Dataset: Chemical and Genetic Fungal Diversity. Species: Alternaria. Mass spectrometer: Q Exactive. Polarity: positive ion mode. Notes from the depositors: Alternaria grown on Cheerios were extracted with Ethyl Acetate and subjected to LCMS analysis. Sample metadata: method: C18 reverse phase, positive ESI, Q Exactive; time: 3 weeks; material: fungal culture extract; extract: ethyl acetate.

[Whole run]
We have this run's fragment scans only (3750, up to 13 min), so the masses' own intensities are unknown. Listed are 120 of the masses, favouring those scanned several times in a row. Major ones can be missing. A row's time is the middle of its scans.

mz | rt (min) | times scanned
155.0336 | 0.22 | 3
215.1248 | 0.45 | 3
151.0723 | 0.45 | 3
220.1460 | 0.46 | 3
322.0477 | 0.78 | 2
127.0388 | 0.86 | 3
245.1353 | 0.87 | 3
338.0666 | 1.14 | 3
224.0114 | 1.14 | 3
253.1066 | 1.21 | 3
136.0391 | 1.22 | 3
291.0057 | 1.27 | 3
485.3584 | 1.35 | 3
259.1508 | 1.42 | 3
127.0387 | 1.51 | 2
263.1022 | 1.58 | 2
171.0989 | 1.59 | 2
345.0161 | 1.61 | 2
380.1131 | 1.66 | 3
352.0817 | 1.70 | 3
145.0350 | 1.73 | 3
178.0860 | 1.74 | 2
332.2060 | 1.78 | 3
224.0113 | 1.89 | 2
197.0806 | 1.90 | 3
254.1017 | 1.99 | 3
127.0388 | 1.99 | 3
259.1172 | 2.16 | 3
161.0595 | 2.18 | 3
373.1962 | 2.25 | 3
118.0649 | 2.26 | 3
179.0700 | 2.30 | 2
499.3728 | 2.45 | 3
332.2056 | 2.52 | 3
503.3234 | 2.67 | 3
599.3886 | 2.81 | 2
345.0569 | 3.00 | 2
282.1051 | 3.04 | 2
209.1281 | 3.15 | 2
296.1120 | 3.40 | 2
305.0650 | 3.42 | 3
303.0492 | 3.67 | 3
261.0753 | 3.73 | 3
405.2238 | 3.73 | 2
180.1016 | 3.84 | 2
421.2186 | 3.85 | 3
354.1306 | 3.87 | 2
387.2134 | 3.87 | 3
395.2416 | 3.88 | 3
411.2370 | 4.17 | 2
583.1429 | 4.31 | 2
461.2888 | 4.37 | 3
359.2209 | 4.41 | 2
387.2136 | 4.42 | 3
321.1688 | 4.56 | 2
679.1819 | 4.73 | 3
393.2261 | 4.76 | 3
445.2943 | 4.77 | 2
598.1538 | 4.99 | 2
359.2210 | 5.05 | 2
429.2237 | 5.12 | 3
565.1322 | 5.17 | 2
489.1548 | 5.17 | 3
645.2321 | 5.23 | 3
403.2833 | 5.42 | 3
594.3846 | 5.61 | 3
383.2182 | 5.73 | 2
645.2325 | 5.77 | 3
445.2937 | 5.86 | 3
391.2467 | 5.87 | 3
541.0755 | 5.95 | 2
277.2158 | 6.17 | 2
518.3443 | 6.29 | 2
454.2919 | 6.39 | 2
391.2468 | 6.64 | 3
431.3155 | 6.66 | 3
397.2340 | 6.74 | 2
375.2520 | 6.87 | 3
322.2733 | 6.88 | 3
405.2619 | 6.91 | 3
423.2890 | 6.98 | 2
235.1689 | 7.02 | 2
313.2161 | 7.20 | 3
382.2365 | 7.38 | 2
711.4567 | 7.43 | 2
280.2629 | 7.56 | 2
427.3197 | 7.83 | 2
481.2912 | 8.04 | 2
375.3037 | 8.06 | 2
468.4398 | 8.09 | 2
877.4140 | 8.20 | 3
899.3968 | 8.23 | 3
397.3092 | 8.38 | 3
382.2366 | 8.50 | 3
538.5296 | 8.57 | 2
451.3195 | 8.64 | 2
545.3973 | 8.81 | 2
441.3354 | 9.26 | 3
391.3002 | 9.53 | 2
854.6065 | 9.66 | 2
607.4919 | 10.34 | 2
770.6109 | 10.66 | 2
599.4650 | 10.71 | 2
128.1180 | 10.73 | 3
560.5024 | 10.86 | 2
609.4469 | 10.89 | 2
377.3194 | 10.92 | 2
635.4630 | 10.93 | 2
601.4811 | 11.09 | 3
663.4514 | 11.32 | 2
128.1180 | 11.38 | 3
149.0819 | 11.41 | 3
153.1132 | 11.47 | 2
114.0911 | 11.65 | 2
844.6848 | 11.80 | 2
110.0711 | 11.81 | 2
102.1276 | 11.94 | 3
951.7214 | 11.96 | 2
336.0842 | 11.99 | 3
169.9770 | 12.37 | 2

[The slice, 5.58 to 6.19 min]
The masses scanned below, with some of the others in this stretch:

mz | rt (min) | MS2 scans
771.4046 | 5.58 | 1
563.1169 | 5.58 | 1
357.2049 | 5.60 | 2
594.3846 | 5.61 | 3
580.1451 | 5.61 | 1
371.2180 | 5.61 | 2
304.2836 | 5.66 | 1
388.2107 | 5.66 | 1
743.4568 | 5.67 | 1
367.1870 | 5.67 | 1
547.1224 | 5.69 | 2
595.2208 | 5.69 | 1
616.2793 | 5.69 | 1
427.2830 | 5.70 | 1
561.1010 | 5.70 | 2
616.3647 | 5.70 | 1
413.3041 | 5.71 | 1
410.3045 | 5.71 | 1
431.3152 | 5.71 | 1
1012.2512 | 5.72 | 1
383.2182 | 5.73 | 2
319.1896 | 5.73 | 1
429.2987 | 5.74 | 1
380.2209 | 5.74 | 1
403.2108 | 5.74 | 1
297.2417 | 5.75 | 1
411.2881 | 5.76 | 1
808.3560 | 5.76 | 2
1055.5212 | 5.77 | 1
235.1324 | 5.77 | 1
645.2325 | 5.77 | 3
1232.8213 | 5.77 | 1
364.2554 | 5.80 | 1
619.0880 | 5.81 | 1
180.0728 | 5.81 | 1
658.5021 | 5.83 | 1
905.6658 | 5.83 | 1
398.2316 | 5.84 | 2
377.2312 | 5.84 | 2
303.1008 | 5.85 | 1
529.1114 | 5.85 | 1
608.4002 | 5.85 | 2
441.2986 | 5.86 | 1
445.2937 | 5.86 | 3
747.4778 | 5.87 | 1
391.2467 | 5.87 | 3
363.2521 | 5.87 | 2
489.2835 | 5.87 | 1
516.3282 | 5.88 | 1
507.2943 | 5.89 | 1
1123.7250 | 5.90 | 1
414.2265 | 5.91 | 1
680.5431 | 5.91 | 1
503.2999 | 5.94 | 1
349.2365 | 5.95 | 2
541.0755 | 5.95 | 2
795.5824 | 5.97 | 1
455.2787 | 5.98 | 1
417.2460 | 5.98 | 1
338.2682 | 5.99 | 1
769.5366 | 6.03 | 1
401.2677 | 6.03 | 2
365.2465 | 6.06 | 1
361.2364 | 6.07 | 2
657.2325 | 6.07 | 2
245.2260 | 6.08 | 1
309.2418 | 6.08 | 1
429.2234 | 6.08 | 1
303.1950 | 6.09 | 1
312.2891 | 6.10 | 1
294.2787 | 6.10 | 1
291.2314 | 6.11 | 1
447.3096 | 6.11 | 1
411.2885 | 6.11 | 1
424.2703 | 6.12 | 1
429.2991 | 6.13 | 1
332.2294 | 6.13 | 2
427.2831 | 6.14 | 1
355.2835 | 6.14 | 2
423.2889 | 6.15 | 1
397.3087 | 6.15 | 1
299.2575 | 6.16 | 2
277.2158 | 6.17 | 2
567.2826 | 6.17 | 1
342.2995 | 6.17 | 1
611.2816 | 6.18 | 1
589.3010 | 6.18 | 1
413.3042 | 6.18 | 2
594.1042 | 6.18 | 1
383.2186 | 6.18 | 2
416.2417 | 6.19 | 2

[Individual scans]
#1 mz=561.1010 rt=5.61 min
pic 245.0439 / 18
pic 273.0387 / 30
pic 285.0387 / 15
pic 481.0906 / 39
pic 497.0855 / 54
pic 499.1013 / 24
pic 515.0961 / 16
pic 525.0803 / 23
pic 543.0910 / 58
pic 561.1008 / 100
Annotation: Composition C29H21O12+; not identified further.
Fragment ions:
  245.0439 = C13H9O5+
  273.0387 = C14H9O6+
  285.0387 = C15H9O6+
  481.0906 = C28H17O8+ (loss of CH4O4)
  497.0855 = C28H17O9+ (loss of CH2O2 + H2O)
  499.1013 = C28H19O9+ (loss of CH2O3)
  515.0961 = C28H19O10+ (loss of CH2O2)
  525.0803 = C29H17O10+ (loss of 2 H2O)
  543.0910 = C29H19O11+ (loss of H2O)
  561.1008 = precursor

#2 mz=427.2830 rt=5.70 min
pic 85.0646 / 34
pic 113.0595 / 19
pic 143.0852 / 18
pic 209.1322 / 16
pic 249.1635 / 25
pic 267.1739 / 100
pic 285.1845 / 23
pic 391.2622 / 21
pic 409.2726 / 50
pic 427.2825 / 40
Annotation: Composition C27H39O4+; not identified further. Class: Steroids and steroid derivatives.
Fragment ions:
  85.0646 = C5H9O+
  113.0595 = C6H9O2+
  143.0852 = C11H11+
  209.1322 = C16H17+
  249.1635 = C19H21+ (loss of C8H18O4)
  267.1739 = C19H23O+ (loss of C8H16O3)
  285.1845 = C19H25O2+ (loss of C8H14O2)
  391.2622 = C27H35O2+ (loss of 2 H2O)
  409.2726 = C27H37O3+ (loss of H2O)
  427.2825 = precursor

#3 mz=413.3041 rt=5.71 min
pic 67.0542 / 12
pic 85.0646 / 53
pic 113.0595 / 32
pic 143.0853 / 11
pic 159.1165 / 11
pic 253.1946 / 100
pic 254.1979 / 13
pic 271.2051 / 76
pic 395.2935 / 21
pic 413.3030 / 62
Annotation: Composition C27H41O3+; not identified further.
Fragment ions:
  67.0542 = C5H7+
  85.0646 = C5H9O+
  113.0595 = C6H9O2+
  143.0853 = C11H11+
  159.1165 = C12H15+
  253.1946 = C19H25+ (loss of C8H16O3)
  271.2051 = C19H27O+ (loss of C8H14O2)
  395.2935 = C27H39O2+ (loss of H2O)
  413.3030 = precursor

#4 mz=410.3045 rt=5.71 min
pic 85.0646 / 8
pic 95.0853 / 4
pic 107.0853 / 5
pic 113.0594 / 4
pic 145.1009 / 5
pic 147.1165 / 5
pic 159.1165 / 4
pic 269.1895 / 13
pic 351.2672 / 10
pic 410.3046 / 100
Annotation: Composition C27H40NO2+; not identified further.
Fragment ions:
  85.0646 = C5H9O+
  95.0853 = C7H11+
  107.0853 = C8H11+
  113.0594 = C6H9O2+
  145.1009 = C11H13+
  147.1165 = C11H15+
  159.1165 = C12H15+
  269.1895 = C19H25O+ (loss of C8H15NO)
  351.2672 = C25H35O+ (loss of C2H5NO)
  410.3046 = precursor

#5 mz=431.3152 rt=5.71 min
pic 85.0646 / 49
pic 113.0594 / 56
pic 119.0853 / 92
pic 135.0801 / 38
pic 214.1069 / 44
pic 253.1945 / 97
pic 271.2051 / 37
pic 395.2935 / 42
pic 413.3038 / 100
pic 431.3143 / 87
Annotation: Tentative composition C27H43O4+. Class: Steroids and steroid derivatives.
Fragment ions:
  85.0646 = C5H9O+
  113.0594 = C6H9O2+
  119.0853 = C9H11+
  135.0801 = C9H11O+
  253.1945 = C19H25+ (loss of C8H18O4)
  271.2051 = C19H27O+ (loss of C8H16O3)
  395.2935 = C27H39O2+ (loss of 2 H2O)
  413.3038 = C27H41O3+ (loss of H2O)
  431.3143 = precursor

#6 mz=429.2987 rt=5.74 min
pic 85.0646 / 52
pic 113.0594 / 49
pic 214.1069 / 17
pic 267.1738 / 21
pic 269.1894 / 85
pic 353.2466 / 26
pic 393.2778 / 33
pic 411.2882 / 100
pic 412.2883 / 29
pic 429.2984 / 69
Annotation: Composition C27H41O4+; not identified further. Class: Steroids and steroid derivatives.
Fragment ions:
  85.0646 = C5H9O+
  113.0594 = C6H9O2+
  267.1738 = C19H23O+ (loss of C8H18O3)
  269.1894 = C19H25O+ (loss of C8H16O3)
  353.2466 = C24H33O2+ (loss of C3H8O2)
  393.2778 = C27H37O2+ (loss of 2 H2O)
  411.2882 = C27H39O3+ (loss of H2O)
  429.2984 = precursor

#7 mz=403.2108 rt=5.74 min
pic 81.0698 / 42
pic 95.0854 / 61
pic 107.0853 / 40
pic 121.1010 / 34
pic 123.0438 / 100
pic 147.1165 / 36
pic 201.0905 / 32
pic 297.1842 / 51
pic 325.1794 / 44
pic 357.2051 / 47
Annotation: Composition C23H31O6+; not identified further.
Fragment ions:
  81.0698 = C6H9+
  95.0854 = C7H11+
  107.0853 = C8H11+
  123.0438 = C7H7O2+
  147.1165 = C11H15+
  201.0905 = C13H13O2+
  297.1842 = C20H25O2+ (loss of C3H6O4)
  325.1794 = C21H25O3+ (loss of C2H6O3)
  357.2051 = C22H29O4+ (loss of CH2O2)

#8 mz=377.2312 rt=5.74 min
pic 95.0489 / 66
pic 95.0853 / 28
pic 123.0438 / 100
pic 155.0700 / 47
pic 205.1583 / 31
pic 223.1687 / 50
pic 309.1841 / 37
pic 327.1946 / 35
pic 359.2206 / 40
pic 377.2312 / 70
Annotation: Composition C22H33O5+; not identified further. Class: Prenol lipids.
Fragment ions:
  95.0489 = C6H7O+
  95.0853 = C7H11+
  123.0438 = C7H7O2+
  155.0700 = C8H11O3+
  205.1583 = C14H21O+ (loss of C8H12O4)
  223.1687 = C14H23O2+ (loss of C8H10O3)
  309.1841 = C21H25O2+
  327.1946 = C21H27O3+
  359.2206 = C22H31O4+ (loss of H2O)
  377.2312 = precursor

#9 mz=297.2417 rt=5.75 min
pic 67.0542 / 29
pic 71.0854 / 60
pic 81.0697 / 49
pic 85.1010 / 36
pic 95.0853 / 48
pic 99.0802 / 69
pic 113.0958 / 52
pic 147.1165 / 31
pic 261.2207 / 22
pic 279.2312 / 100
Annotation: Composition C18H33O3+; not identified further.
Fragment ions:
  67.0542 = C5H7+
  71.0854 = C5H11+
  81.0697 = C6H9+
  85.1010 = C6H13+
  95.0853 = C7H11+
  99.0802 = C6H11O+ (loss of C12H22O2)
  113.0958 = C7H13O+ (loss of C11H20O2)
  147.1165 = C11H15+
  261.2207 = C18H29O+ (loss of 2 H2O)
  279.2312 = C18H31O2+ (loss of H2O)

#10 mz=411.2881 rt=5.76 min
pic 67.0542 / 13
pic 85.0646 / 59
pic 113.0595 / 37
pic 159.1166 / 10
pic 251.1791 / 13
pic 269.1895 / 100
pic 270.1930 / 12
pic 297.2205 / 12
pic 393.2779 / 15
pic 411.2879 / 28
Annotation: Composition C27H39O3+; not identified further. Class: Steroids and steroid derivatives.
Fragment ions:
  67.0542 = C5H7+
  85.0646 = C5H9O+
  113.0595 = C6H9O2+
  159.1166 = C12H15+
  251.1791 = C19H23+ (loss of C8H16O3)
  269.1895 = C19H25O+ (loss of C8H14O2)
  297.2205 = C21H29O+ (loss of C6H10O2)
  393.2779 = C27H37O2+ (loss of H2O)
  411.2879 = precursor

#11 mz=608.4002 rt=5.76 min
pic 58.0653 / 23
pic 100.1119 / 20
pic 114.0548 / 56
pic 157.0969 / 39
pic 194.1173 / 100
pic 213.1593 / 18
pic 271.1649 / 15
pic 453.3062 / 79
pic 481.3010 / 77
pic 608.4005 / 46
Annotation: Composition C31H54N5O7+; not identified further. Class: Peptidomimetics.
Fragment ions:
  58.0653 = C3H8N+
  100.1119 = C6H14N+
  114.0548 = C5H8NO2+
  157.0969 = C7H13N2O2+
  194.1173 = C11H16NO2+
  213.1593 = C11H21N2O2+
  271.1649 = C13H23N2O4+
  453.3062 = C23H41N4O5+ (loss of C8H13NO2)
  481.3010 = C24H41N4O6+ (loss of C7H13NO)
  608.4005 = precursor

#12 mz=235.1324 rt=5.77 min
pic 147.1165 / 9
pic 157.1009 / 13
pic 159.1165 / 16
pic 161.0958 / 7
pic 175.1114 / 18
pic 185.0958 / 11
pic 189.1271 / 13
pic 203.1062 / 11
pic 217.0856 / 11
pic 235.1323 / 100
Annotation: Composition C14H19O3+; not identified further. Class: Pyrans.
Fragment ions:
  147.1165 = C11H15+ (loss of C3H4O3)
  157.1009 = C12H13+ (loss of C2H6O3)
  159.1165 = C12H15+ (loss of C2H4O3)
  161.0958 = C11H13O+ (loss of C3H6O2)
  175.1114 = C12H15O+ (loss of C2H4O2)
  185.0958 = C13H13O+
  189.1271 = C13H17O+ (loss of CH2O2)
  203.1062 = C13H15O2+ (loss of CH4O)
  235.1323 = precursor

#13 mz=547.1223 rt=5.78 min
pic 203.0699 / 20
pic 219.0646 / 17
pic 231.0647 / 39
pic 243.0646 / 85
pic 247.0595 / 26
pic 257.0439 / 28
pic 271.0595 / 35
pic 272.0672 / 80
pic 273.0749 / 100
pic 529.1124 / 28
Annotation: Composition C29H23O11+; not identified further.
Fragment ions:
  203.0699 = C12H11O3+
  219.0646 = C12H11O4+
  231.0647 = C13H11O4+
  243.0646 = C14H11O4+
  247.0595 = C13H11O5+
  257.0439 = C14H9O5+
  271.0595 = C15H11O5+
  272.0672 = C15H12O5+•
  273.0749 = C15H13O5+
  529.1124 = C29H21O10+ (loss of H2O)

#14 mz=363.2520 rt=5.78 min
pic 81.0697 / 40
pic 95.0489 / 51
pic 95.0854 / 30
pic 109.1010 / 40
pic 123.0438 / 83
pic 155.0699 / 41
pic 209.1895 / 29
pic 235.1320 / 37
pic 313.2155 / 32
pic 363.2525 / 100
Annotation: Composition C22H35O4+; not identified further. Class: Prenol lipids.
Fragment ions:
  81.0697 = C6H9+
  95.0489 = C6H7O+
  95.0854 = C7H11+
  109.1010 = C8H13+
  123.0438 = C7H7O2+
  155.0699 = C8H11O3+
  209.1895 = C14H25O+ (loss of C8H10O3)
  235.1320 = C14H19O3+ (loss of C8H16O)
  313.2155 = C21H29O2+
  363.2525 = precursor

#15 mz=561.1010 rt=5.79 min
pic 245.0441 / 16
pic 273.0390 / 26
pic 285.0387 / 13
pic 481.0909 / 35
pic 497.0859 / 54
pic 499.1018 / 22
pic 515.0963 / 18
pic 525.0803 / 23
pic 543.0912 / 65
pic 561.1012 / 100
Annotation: Composition C29H21O12+; not identified further.
Fragment ions:
  245.0441 = C13H9O5+
  273.0390 = C14H9O6+
  285.0387 = C15H9O6+
  481.0909 = C28H17O8+ (loss of CH4O4)
  497.0859 = C28H17O9+ (loss of CH2O2 + H2O)
  499.1018 = C28H19O9+ (loss of CH2O3)
  515.0963 = C28H19O10+ (loss of CH2O2)
  525.0803 = C29H17O10+ (loss of 2 H2O)
  543.0912 = C29H19O11+ (loss of H2O)
  561.1012 = precursor

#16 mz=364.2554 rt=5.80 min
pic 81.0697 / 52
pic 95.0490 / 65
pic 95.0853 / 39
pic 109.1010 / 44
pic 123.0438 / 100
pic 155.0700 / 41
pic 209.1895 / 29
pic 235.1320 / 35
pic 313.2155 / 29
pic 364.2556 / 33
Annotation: Ion C22H35O4+, likely [M+H]+ of C22H34O4; structure open. The selected precursor is its M+1 isotope peak.

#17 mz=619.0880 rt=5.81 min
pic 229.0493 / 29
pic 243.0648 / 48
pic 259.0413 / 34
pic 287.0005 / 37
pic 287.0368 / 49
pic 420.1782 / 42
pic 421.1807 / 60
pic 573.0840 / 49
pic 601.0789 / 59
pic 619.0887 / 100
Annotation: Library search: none. Formula: undetermined. Neutral losses: H2O to 601.0789, CH2O2 to 573.0840.

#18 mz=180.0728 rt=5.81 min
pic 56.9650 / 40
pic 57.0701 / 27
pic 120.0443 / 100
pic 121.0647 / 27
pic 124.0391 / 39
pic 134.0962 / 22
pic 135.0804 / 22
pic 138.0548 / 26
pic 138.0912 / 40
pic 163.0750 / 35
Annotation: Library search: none. Formula: undetermined. Fragments with one fitting formula: 134.0962 C9H12N+, 57.0701 C4H9+.

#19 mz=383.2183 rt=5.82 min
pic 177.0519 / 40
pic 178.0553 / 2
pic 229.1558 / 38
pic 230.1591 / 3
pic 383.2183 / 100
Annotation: Ion C22H32NaO4+, likely [M+Na]+ of C22H32O4; structure open.
Fragment ions:
  177.0519 = C8H10NaO3+
  229.1558 = C14H22NaO+ (loss of C8H10O3)
  383.2183 = precursor

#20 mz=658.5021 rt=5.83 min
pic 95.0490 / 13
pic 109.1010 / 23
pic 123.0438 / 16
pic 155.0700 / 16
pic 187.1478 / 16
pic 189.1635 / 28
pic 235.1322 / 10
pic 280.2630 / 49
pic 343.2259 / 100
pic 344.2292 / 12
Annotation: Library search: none. Formula candidates: C40H68NO6+, score 0.87. If C40H68NO6+: peaks explained: 343.2259 C22H31O3+, 280.2630 C18H34NO+, 235.1322 C14H19O3+, 189.1635 C14H21+, 187.1478 C14H19+, 155.0700 C8H11O3+, 123.0438 C7H7O2+, 109.1010 C8H13+, 95.0490 C6H7O+.

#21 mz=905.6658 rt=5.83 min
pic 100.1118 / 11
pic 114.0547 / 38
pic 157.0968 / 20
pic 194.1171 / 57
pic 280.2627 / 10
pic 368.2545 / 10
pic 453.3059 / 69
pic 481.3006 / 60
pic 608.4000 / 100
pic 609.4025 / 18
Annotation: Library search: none. Formula: undetermined. Fragments with one fitting formula: 157.0968 C7H13N2O2+, 114.0547 C5H8NO2+, 100.1118 C6H14N+.

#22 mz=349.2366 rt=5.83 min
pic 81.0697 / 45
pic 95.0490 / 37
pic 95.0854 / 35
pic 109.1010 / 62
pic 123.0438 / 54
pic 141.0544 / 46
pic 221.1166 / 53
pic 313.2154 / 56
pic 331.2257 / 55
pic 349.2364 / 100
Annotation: Composition C21H33O4+; not identified further.
Fragment ions:
  81.0697 = C6H9+
  95.0490 = C6H7O+
  95.0854 = C7H11+
  109.1010 = C8H13+
  123.0438 = C7H7O2+
  141.0544 = C7H9O3+
  221.1166 = C13H17O3+ (loss of C8H16O)
  313.2154 = C21H29O2+ (loss of 2 H2O)
  331.2257 = C21H31O3+ (loss of H2O)
  349.2364 = precursor

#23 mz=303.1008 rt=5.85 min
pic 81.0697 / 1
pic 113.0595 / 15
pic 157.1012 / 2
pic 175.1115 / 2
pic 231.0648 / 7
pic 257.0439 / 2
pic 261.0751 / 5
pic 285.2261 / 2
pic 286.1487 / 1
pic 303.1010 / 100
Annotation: Composition C20H15O3+; not identified further. This scan alone may not settle the call.

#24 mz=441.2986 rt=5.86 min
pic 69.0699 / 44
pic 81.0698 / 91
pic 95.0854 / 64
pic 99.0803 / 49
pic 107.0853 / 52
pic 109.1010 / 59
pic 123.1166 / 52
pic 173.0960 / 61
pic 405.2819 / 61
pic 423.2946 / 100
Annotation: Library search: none. Formula: undetermined. Fragments with one fitting formula: 123.1166 C9H15+, 109.1010 C8H13+, 107.0853 C8H11+, 99.0803 C6H11O+, 95.0854 C7H11+, 81.0698 C6H9+, 69.0699 C5H9+.

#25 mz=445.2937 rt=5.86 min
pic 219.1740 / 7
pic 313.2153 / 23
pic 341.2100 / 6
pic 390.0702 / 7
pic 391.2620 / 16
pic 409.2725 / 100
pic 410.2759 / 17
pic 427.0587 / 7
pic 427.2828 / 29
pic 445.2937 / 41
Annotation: Composition C27H41O5+; not identified further.
Fragment ions:
  219.1740 = C15H23O+
  313.2153 = C21H29O2+ (loss of C6H12O3)
  341.2100 = C22H29O3+ (loss of C5H12O2)
  391.2620 = C27H35O2+ (loss of 3 H2O)
  409.2725 = C27H37O3+ (loss of 2 H2O)
  427.2828 = C27H39O4+ (loss of H2O)
  445.2937 = precursor

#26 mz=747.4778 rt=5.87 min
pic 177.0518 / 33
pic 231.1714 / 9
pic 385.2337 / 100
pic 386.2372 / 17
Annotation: Tentative composition C44H68NaO8+. Class: Prenol lipids.
Fragment ions:
  177.0518 = C8H10NaO3+
  231.1714 = C14H24NaO+
  385.2337 = C22H34NaO4+

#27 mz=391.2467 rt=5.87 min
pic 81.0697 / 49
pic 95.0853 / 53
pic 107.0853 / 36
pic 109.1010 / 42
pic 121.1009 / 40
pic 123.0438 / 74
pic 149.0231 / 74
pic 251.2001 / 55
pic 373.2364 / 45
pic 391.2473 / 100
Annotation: Composition C23H35O5+; not identified further. Class: Prenol lipids.
Fragment ions:
  81.0697 = C6H9+
  95.0853 = C7H11+
  107.0853 = C8H11+
  109.1010 = C8H13+
  123.0438 = C7H7O2+
  149.0231 = C8H5O3+
  251.2001 = C16H27O2+ (loss of C7H8O3)
  373.2364 = C23H33O4+ (loss of H2O)
  391.2473 = precursor

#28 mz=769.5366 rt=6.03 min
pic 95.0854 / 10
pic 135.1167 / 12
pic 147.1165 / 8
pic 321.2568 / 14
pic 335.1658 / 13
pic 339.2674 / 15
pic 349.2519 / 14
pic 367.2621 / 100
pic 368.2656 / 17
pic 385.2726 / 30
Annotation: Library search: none. Formula: undetermined. Fragments with one fitting formula: 147.1165 C11H15+, 135.1167 C10H15+, 95.0854 C7H11+.

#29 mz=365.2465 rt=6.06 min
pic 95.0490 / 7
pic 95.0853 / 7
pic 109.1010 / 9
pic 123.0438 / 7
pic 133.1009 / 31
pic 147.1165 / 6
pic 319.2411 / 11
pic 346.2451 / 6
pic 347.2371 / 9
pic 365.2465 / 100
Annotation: Tentative composition C25H33O2+.
Fragment ions:
  95.0490 = C6H7O+
  95.0853 = C7H11+
  109.1010 = C8H13+
  123.0438 = C7H7O2+
  133.1009 = C10H13+
  147.1165 = C11H15+
  319.2411 = C24H31+ (loss of CH2O2)
  347.2371 = C25H31O+ (loss of H2O)
  365.2465 = precursor

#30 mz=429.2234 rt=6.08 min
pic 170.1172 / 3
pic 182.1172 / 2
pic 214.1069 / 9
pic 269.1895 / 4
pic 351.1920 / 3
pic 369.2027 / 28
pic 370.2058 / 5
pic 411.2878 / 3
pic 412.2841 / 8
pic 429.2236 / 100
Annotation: Ion C23H34NaO6+, likely [M+Na]+ of C23H34O6; structure open. Class: Prenol lipids.
Fragment ions:
  269.1895 = C19H25O+ (loss of C4H9NaO5)
  351.1920 = C21H28NaO3+ (loss of C2H6O3)
  369.2027 = C21H30NaO4+ (loss of C2H4O2)
  429.2236 = precursor

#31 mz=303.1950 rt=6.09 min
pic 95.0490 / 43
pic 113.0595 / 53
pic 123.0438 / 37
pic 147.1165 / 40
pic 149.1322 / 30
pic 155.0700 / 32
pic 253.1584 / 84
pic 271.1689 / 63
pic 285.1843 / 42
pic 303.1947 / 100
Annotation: Composition C19H27O3+; not identified further.
Fragment ions:
  95.0490 = C6H7O+
  113.0595 = C6H9O2+ (loss of C13H18O)
  123.0438 = C7H7O2+ (loss of C12H20O)
  147.1165 = C11H15+ (loss of C8H12O3)
  149.1322 = C11H17+ (loss of C8H10O3)
  155.0700 = C8H11O3+ (loss of C11H16)
  253.1584 = C18H21O+
  271.1689 = C18H23O2+ (loss of CH4O)
  285.1843 = C19H25O2+ (loss of H2O)
  303.1947 = precursor

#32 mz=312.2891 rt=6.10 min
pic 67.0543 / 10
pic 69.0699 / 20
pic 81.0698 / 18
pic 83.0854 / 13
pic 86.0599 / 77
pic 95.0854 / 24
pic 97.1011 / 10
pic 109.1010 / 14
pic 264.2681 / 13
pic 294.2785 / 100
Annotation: A weak lead: SPB 19:2;O2, C19H37NO2, [M+H]+.
Fragment ions:
  67.0543 = C5H7+
  69.0699 = C5H9+
  81.0698 = C6H9+
  83.0854 = C6H11+
  86.0599 = C4H8NO+
  95.0854 = C7H11+
  97.1011 = C7H13+
  109.1010 = C8H13+
  264.2681 = C18H34N+ (loss of CH4O2)
  294.2785 = C19H36NO+ (loss of H2O)

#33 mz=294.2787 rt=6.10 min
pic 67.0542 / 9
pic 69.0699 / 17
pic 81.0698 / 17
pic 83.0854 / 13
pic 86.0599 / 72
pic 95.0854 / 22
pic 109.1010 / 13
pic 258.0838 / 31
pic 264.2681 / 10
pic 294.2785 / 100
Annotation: Appears at about the same time as scan 32, and together they fit one molecule, C19H37NO2, as [M+H]+ there and [M+H-H2O]+ here. That would make the ion C19H36NO+.
Fragment ions:
  67.0542 = C5H7+
  69.0699 = C5H9+
  81.0698 = C6H9+
  83.0854 = C6H11+
  86.0599 = C4H8NO+
  95.0854 = C7H11+ (loss of C12H25NO)
  109.1010 = C8H13+ (loss of C11H23NO)
  264.2681 = C18H34N+ (loss of CH2O)
  294.2785 = precursor

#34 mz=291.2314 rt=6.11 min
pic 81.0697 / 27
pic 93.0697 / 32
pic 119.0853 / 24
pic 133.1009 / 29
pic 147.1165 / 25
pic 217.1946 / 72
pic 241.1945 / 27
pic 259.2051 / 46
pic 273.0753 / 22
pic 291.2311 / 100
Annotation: Composition C19H31O2+; not identified further.
Fragment ions:
  81.0697 = C6H9+
  93.0697 = C7H9+ (loss of C12H22O2)
  119.0853 = C9H11+ (loss of C10H20O2)
  133.1009 = C10H13+ (loss of C9H18O2)
  147.1165 = C11H15+ (loss of C8H16O2)
  217.1946 = C16H25+ (loss of C3H6O2)
  241.1945 = C18H25+
  259.2051 = C18H27O+ (loss of CH4O)
  291.2311 = precursor

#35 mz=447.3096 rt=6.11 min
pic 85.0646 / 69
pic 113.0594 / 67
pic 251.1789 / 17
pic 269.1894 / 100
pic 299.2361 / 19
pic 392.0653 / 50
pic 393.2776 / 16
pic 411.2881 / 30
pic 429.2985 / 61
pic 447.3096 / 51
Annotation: Composition C27H43O5+; not identified further. Class: Steroids and steroid derivatives.
Fragment ions:
  85.0646 = C5H9O+
  113.0594 = C6H9O2+
  269.1894 = C19H25O+ (loss of C8H18O4)
  299.2361 = C21H31O+ (loss of C6H12O4)
  393.2776 = C27H37O2+ (loss of 3 H2O)
  411.2881 = C27H39O3+ (loss of 2 H2O)
  429.2985 = C27H41O4+ (loss of H2O)
  447.3096 = precursor

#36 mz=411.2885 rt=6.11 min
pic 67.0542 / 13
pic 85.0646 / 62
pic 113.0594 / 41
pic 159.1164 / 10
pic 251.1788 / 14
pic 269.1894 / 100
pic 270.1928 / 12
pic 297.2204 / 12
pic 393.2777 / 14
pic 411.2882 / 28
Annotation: Composition C27H39O3+; not identified further. Class: Steroids and steroid derivatives.
Fragment ions:
  67.0542 = C5H7+
  85.0646 = C5H9O+
  113.0594 = C6H9O2+
  159.1164 = C12H15+
  251.1788 = C19H23+ (loss of C8H16O3)
  269.1894 = C19H25O+ (loss of C8H14O2)
  297.2204 = C21H29O+ (loss of C6H10O2)
  393.2777 = C27H37O2+ (loss of H2O)
  411.2882 = precursor

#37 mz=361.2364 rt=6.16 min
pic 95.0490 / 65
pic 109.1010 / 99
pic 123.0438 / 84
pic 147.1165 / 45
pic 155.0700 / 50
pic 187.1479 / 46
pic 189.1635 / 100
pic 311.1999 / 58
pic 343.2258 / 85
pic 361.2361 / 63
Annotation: Composition C22H33O4+; not identified further.
Fragment ions:
  95.0490 = C6H7O+
  109.1010 = C8H13+
  123.0438 = C7H7O2+
  147.1165 = C11H15+
  155.0700 = C8H11O3+
  187.1479 = C14H19+ (loss of C8H14O4)
  189.1635 = C14H21+ (loss of C8H12O4)
  311.1999 = C21H27O2+
  343.2258 = C22H31O3+ (loss of H2O)
  361.2361 = precursor

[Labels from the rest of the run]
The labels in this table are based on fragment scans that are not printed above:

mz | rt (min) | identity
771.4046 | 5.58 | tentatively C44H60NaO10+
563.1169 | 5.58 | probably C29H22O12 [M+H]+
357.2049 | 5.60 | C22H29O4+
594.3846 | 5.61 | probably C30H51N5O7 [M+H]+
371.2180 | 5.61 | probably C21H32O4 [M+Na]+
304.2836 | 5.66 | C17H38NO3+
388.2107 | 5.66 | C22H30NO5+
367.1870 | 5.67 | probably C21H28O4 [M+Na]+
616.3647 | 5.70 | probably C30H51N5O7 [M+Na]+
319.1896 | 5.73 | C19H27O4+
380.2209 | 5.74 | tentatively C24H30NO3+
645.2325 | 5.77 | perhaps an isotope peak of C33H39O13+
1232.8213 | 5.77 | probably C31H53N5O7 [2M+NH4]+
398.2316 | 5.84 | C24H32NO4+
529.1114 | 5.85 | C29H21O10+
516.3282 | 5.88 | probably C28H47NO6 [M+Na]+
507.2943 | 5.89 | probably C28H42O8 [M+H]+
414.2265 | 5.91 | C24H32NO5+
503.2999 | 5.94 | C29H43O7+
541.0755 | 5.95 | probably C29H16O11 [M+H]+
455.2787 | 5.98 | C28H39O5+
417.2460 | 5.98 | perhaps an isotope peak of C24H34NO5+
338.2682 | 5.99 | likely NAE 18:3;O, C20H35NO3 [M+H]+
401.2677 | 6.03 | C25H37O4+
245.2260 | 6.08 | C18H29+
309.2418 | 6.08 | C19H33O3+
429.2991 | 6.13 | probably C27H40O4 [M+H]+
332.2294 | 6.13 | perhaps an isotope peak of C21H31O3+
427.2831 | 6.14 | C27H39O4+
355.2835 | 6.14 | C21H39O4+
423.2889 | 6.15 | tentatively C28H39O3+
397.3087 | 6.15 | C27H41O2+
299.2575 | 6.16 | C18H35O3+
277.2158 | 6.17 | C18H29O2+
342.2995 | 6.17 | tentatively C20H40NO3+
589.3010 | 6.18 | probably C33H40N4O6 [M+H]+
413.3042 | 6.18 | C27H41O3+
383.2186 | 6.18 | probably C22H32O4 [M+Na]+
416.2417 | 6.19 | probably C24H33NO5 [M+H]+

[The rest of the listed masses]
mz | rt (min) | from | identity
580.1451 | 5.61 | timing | probably [M+NH4]+ of the molecule that gives 563.1169 (C29H22O12)
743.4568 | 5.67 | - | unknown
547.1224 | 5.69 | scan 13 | C29H23O11+
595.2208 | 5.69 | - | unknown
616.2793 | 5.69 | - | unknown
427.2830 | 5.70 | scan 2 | C27H39O4+
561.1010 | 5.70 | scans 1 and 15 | C29H21O12+
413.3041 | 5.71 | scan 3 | C27H41O3+
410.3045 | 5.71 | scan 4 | C27H40NO2+
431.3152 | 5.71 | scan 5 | tentatively C27H43O4+
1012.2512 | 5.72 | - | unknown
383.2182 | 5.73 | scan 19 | probably C22H32O4 [M+Na]+
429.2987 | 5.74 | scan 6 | C27H41O4+
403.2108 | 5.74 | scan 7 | C23H31O6+
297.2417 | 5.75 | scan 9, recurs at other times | C18H33O3+ (perhaps background, or a peak's tail)
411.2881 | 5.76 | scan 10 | C27H39O3+
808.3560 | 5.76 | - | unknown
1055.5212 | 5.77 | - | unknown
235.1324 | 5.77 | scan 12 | C14H19O3+
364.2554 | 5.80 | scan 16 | perhaps an isotope peak of C22H35O4+
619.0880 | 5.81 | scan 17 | unknown
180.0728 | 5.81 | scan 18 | unknown
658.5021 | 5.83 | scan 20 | unknown
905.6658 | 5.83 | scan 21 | unknown
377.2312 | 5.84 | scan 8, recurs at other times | C22H33O5+ (perhaps background, or a peak's tail)
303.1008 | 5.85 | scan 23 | probably C20H15O3+
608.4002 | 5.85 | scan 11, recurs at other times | C31H54N5O7+ (perhaps background, or a peak's tail)
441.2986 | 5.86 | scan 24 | unknown
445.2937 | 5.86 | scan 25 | C27H41O5+
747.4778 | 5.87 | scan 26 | tentatively C44H68NaO8+
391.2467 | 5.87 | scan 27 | C23H35O5+
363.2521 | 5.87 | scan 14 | C22H35O4+
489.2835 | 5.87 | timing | probably [M+H-H2O]+ of the molecule that gives 507.2943 (C28H42O8)
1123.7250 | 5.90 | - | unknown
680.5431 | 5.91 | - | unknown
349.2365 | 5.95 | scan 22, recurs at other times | C21H33O4+ (perhaps background, or a peak's tail)
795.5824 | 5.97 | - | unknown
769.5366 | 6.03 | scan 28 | unknown
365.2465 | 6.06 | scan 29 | tentatively C25H33O2+
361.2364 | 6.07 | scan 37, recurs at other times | C22H33O4+ (perhaps background, or a peak's tail)
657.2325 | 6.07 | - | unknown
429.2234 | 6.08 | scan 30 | probably C23H34O6 [M+Na]+
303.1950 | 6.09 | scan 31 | C19H27O3+
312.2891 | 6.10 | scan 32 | tentatively SPB 19:2;O2, C19H37NO2 [M+H]+
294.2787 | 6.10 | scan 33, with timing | probably [M+H-H2O]+ of the molecule that gives 312.2891 (tentatively SPB 19:2;O2)
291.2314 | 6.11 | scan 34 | C19H31O2+
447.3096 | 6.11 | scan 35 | C27H43O5+
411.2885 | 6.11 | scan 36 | C27H39O3+
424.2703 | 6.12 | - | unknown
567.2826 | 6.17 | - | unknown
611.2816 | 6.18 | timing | probably [M+Na]+ of the molecule that gives 589.3010 (C33H40N4O6)
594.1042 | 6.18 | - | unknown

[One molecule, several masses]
- At 5.58 min, 2 masses probably come from one molecule, C29H22O12: 563.1169 [M+H]+ and 580.1451 [M+NH4]+.
- At 5.89 min, 2 masses probably come from one molecule, C28H42O8: 507.2943 [M+H]+ and 489.2835 [M+H-H2O]+.
- At 6.10 min, 2 masses probably come from one molecule, tentatively SPB 19:2;O2 (C19H37NO2): 312.2891 [M+H]+ and 294.2787 [M+H-H2O]+.
- At 6.18 min, 2 masses probably come from one molecule, C33H40N4O6: 589.3010 [M+H]+ and 611.2816 [M+Na]+.